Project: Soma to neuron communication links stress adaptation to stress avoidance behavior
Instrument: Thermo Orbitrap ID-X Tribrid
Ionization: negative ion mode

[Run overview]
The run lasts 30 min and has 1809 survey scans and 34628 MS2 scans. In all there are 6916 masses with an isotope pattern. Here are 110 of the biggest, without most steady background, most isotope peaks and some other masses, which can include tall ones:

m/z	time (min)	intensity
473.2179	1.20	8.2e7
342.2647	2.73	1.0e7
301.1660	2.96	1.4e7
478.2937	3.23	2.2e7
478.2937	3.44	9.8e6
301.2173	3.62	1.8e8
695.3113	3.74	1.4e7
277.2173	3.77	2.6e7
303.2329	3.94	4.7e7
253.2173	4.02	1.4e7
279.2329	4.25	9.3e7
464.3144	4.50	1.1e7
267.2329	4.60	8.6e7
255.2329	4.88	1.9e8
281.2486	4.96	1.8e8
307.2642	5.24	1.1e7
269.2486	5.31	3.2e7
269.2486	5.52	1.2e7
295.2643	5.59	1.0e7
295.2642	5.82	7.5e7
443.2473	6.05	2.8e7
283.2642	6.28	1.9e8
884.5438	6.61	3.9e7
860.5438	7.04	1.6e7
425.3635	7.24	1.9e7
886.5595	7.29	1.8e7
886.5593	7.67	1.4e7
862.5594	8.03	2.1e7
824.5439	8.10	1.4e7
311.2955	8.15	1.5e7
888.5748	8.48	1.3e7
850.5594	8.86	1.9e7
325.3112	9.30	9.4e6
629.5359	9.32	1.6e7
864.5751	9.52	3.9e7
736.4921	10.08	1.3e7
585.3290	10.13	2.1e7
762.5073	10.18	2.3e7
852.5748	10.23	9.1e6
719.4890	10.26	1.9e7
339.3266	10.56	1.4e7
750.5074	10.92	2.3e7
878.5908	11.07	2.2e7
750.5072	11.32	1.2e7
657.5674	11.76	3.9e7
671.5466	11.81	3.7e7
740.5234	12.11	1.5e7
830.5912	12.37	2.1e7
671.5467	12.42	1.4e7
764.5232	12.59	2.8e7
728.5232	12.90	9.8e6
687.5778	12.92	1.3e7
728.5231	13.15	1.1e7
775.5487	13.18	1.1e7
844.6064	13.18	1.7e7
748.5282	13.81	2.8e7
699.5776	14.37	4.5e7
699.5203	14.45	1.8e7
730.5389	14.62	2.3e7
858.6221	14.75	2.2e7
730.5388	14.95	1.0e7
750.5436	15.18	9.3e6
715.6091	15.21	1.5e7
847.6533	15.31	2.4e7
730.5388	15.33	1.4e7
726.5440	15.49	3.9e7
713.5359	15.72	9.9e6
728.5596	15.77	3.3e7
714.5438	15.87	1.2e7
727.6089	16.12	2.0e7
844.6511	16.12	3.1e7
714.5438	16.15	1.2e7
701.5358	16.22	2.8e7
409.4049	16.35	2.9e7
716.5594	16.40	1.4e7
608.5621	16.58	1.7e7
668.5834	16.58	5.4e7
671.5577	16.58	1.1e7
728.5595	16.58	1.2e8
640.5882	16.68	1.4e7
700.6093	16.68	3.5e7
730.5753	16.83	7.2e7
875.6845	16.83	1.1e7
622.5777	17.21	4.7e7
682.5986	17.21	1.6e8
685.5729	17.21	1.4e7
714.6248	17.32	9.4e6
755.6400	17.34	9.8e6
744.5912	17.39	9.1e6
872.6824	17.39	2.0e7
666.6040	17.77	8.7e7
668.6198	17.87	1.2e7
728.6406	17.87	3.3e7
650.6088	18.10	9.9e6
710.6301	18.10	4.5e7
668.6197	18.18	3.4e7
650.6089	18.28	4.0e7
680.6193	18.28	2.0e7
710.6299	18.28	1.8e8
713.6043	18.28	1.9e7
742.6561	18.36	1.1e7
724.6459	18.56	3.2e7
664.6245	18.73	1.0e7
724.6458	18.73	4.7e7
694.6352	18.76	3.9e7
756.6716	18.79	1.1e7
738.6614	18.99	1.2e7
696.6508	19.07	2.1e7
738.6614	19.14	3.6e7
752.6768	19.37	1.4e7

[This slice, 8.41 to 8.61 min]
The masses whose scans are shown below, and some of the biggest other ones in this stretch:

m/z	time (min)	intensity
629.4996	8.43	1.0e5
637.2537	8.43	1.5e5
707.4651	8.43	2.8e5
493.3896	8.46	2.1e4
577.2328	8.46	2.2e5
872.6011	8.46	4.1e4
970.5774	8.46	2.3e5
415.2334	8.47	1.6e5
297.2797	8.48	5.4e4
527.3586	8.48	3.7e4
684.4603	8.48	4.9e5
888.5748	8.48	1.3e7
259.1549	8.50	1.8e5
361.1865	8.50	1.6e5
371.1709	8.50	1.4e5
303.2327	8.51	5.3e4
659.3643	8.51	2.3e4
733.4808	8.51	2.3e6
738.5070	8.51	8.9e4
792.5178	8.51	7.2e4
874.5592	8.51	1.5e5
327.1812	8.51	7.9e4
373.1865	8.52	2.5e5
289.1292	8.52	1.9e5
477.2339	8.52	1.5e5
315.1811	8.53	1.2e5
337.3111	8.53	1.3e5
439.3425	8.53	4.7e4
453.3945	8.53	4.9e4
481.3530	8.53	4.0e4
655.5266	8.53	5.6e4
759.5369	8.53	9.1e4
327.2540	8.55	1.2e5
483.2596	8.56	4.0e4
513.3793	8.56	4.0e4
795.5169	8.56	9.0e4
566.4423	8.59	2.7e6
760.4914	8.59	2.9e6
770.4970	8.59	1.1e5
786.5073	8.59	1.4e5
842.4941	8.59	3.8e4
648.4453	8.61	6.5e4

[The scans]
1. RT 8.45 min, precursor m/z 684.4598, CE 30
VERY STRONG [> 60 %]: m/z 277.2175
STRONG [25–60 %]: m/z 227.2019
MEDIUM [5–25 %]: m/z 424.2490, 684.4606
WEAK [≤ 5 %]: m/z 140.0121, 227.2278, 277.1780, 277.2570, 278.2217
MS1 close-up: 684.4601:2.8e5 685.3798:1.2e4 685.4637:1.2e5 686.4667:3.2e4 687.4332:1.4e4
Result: [M-H]- of PE 14:0_18:3, C37H68NO8P (rule-based lipid annotation). Double-bond positions are not determined.

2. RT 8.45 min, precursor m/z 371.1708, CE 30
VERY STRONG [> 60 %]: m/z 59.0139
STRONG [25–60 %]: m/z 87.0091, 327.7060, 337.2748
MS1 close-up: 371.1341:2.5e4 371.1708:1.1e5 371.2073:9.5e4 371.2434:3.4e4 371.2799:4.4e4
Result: Ion formula probably C18H27O8-. The spectrum may be mixed.

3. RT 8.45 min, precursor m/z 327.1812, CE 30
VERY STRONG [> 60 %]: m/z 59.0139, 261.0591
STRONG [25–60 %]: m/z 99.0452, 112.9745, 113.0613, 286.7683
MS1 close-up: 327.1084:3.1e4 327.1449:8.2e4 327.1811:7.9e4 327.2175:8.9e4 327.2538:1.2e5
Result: Fragments: 113.0613 C6H9O2-, 59.0139 C2H3O2-. Ion formula probably C17H27O6-. The spectrum may be mixed.

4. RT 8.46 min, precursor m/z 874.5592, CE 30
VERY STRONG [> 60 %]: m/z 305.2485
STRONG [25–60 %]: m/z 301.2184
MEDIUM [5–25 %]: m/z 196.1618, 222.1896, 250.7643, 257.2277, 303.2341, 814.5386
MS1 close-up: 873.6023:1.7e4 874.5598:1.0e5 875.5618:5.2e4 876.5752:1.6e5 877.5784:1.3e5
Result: phosphatidylcholine; PC 40:8; C48H80NO8P; [M+HCOO]-. Sum composition; the individual chains are not resolved.

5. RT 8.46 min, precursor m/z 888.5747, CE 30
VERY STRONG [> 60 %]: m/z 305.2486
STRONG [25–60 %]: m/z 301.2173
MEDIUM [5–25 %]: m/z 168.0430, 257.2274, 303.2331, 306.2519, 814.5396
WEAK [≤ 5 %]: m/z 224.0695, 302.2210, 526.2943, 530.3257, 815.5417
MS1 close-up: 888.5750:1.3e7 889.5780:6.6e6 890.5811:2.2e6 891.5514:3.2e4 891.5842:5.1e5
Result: Level 3: PC 40:8 | C48H80NO8P | [M+CH3COO]-. Sum composition; the individual chains are not resolved.

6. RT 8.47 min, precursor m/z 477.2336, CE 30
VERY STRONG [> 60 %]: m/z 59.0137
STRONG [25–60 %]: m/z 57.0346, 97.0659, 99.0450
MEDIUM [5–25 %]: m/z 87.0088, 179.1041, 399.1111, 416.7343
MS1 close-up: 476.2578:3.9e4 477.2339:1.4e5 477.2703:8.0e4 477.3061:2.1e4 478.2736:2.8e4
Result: Fragments: 97.0659 C6H9O-, 59.0137 C2H3O2-. Ion formula probably C22H37O11-.

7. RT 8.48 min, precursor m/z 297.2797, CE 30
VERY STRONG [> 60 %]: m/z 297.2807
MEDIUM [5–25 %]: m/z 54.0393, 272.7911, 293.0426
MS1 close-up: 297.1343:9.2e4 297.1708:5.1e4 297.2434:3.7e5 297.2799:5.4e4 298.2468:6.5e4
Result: Ion formula probably C19H37O2-. The spectrum may be mixed.

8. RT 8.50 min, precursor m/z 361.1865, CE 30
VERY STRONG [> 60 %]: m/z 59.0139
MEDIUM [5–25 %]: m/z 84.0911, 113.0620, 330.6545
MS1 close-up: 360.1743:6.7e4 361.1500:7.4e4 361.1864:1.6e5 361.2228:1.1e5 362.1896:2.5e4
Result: The ion is C17H29O8-.

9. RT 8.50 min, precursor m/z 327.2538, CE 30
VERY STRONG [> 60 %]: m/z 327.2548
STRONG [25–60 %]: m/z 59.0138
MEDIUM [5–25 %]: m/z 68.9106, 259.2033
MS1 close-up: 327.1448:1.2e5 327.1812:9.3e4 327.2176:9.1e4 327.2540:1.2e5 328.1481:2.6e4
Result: The ion is C19H35O4-.

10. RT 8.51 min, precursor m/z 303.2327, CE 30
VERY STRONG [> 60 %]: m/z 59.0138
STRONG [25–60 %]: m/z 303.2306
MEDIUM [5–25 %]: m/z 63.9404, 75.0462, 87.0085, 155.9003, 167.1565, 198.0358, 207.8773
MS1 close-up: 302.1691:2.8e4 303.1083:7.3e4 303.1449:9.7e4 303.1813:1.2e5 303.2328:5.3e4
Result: Ion formula probably C20H31O2-. May be an in-source fragment. The spectrum may be mixed.

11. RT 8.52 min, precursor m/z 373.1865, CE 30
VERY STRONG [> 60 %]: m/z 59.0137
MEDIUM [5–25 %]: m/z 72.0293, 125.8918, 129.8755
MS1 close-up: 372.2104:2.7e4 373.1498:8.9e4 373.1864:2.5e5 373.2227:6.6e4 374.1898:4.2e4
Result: The ion is C18H29O8-.

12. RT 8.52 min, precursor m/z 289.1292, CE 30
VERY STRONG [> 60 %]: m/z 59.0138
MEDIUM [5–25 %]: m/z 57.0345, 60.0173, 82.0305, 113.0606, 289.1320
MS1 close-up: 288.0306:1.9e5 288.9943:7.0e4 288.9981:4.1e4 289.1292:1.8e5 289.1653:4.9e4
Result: Ion formula probably C13H21O7-.

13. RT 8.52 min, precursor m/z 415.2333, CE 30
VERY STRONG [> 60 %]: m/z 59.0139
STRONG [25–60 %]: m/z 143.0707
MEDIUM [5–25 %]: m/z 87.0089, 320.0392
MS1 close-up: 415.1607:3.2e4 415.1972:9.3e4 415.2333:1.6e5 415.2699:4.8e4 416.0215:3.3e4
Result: Fragment formulas: 143.0707 C7H11O3-, 87.0089 C3H3O3-, 59.0139 C2H3O2-. The ion is C21H35O8-.

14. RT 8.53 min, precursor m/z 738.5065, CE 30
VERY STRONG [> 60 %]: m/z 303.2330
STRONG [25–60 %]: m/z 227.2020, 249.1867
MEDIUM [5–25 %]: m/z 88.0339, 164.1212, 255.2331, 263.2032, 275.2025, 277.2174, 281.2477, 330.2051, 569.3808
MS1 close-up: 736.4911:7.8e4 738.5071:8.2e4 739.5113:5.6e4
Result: Assigned product ions: 303.2330 C20H31O2-, 277.2174 C18H29O2-, 249.1867 C16H25O2-, 227.2020 C14H27O2-. Ion C41H73NO8P-, likely [M-H]- of C41H74NO8P; structure open. Class: Glycerophospholipids.

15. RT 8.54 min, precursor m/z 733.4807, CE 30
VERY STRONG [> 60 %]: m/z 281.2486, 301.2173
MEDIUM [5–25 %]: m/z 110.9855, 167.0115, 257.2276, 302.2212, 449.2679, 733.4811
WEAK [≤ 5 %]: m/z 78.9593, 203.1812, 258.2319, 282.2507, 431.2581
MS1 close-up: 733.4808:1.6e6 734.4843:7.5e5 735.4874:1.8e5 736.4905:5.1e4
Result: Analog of PE 38:6; mass difference -29.0265, -CH3N. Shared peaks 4, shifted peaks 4. That gives C42H71O8P ([M-H]-).

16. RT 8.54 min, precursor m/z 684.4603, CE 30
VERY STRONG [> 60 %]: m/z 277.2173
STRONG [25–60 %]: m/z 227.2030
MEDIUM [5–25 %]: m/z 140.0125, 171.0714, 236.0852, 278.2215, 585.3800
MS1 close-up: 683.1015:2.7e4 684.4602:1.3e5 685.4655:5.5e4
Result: Fragments: 277.2173 C18H29O2-, 140.0125 C2H7NO4P-. The fragments point to phosphatidylethanolamine: PE 14:0_18:3, C37H68NO8P, [M-H]-. Chain lengths come from the fragments; sn-positions and double-bond positions are open.

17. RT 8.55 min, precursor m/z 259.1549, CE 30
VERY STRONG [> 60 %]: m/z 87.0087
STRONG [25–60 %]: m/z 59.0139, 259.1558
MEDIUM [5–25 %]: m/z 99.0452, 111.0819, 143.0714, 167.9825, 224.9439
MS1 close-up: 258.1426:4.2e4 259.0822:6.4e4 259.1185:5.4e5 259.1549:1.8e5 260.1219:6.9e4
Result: Fragment formulas: 143.0714 C7H11O3-, 99.0452 C5H7O2-, 87.0087 C3H3O3-, 59.0139 C2H3O2-. The ion is C13H23O5-.

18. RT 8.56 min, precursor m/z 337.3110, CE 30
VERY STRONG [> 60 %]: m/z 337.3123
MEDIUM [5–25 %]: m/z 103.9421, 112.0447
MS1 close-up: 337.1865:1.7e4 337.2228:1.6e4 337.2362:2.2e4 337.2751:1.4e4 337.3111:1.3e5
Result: The ion is C22H41O2-. This scan alone may not settle the call.

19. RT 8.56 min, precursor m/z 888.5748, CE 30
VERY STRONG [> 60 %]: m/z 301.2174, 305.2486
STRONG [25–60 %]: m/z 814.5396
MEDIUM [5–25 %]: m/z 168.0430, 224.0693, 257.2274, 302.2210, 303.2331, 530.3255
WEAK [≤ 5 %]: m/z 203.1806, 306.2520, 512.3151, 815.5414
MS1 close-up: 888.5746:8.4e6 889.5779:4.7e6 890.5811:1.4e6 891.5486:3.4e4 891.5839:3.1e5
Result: Fragments: 305.2486 C20H33O2-, 301.2174 C20H29O2-. Level 3: PC 20:3_20:5 | C48H80NO8P | [M+CH3COO]-. Double-bond positions are not determined.

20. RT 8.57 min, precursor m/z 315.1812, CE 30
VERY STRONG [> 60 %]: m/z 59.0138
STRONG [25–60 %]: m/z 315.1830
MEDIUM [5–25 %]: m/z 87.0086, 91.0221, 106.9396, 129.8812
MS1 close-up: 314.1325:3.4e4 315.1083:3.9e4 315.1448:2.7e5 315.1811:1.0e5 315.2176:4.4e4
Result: The ion is C16H27O6-.

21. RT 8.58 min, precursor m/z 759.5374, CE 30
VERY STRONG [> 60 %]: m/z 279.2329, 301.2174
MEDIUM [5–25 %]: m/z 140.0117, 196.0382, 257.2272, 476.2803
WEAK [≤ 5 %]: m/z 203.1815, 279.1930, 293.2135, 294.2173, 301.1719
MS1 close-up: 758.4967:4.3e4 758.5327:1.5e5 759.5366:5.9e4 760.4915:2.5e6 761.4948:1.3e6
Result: Tentatively the lipid PE O-36:3;O2 (C41H78NO9P, [M-H]-). The selected precursor is its M+1 isotope peak.

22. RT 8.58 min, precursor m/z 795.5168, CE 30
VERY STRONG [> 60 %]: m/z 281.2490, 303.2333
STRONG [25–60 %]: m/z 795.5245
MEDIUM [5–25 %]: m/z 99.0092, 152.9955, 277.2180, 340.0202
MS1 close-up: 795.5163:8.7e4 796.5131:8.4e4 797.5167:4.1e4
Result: Level 3: PG 18:1_20:4 | C44H77O10P | [M-H]-. Double-bond positions are not determined.

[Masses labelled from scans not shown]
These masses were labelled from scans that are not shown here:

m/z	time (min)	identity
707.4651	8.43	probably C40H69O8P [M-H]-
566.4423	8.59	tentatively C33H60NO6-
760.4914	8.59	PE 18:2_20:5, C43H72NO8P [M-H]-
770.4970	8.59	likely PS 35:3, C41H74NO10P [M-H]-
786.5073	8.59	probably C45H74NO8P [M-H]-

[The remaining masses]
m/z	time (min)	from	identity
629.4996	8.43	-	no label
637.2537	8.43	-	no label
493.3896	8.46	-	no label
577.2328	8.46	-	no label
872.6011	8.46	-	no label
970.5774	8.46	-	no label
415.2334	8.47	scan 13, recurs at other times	C21H35O8- (perhaps background, or a peak's tail)
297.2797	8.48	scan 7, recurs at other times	tentatively C19H37O2- (the spectrum may be mixed) (perhaps background, or a peak's tail)
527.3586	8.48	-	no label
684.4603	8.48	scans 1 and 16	PE 14:0_18:3, C37H68NO8P [M-H]-
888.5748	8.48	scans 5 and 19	PC 40:8, C48H80NO8P [M+CH3COO]-
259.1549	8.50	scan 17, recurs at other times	C13H23O5- (perhaps background, or a peak's tail)
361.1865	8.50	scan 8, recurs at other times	C17H29O8- (perhaps background, or a peak's tail)
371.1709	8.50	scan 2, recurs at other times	tentatively C18H27O8- (the spectrum may be mixed) (perhaps background, or a peak's tail)
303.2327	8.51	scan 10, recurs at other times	tentatively C20H31O2- (the spectrum may be mixed) (perhaps background, or a peak's tail)
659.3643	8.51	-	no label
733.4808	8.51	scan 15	probably C42H71O8P [M-H]-
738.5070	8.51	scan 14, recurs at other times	probably C41H74NO8P [M-H]- (perhaps background, or a peak's tail)
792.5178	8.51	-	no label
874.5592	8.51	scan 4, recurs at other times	PC 40:8, C48H80NO8P [M+HCOO]- (perhaps background, or a peak's tail)
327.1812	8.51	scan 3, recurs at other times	tentatively C17H27O6- (the spectrum may be mixed) (perhaps background, or a peak's tail)
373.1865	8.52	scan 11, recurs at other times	C18H29O8- (perhaps background, or a peak's tail)
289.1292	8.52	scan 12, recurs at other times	tentatively C13H21O7- (perhaps background, or a peak's tail)
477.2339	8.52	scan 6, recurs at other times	tentatively C22H37O11- (perhaps background, or a peak's tail)
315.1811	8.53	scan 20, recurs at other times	C16H27O6- (perhaps background, or a peak's tail)
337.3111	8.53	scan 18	probably C22H41O2-
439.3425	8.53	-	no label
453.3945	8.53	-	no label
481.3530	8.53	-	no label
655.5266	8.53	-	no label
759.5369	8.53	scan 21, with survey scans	probably an isotope peak of 758.5331
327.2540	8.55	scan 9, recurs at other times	C19H35O4- (perhaps background, or a peak's tail)
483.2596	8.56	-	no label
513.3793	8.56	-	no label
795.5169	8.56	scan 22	PG 18:1_20:4 or its isomer BMP, C44H77O10P [M-H]-
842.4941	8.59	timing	probably [M-H+CH3COONa]- of the molecule that gives 760.4914 (PE 18:2_20:5)
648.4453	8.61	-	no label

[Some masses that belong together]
- At 8.59 min, 2 masses probably come from one molecule, PE 18:2_20:5 (C43H72NO8P): 760.4914 [M-H]- and 842.4941 [M-H+CH3COONa]-.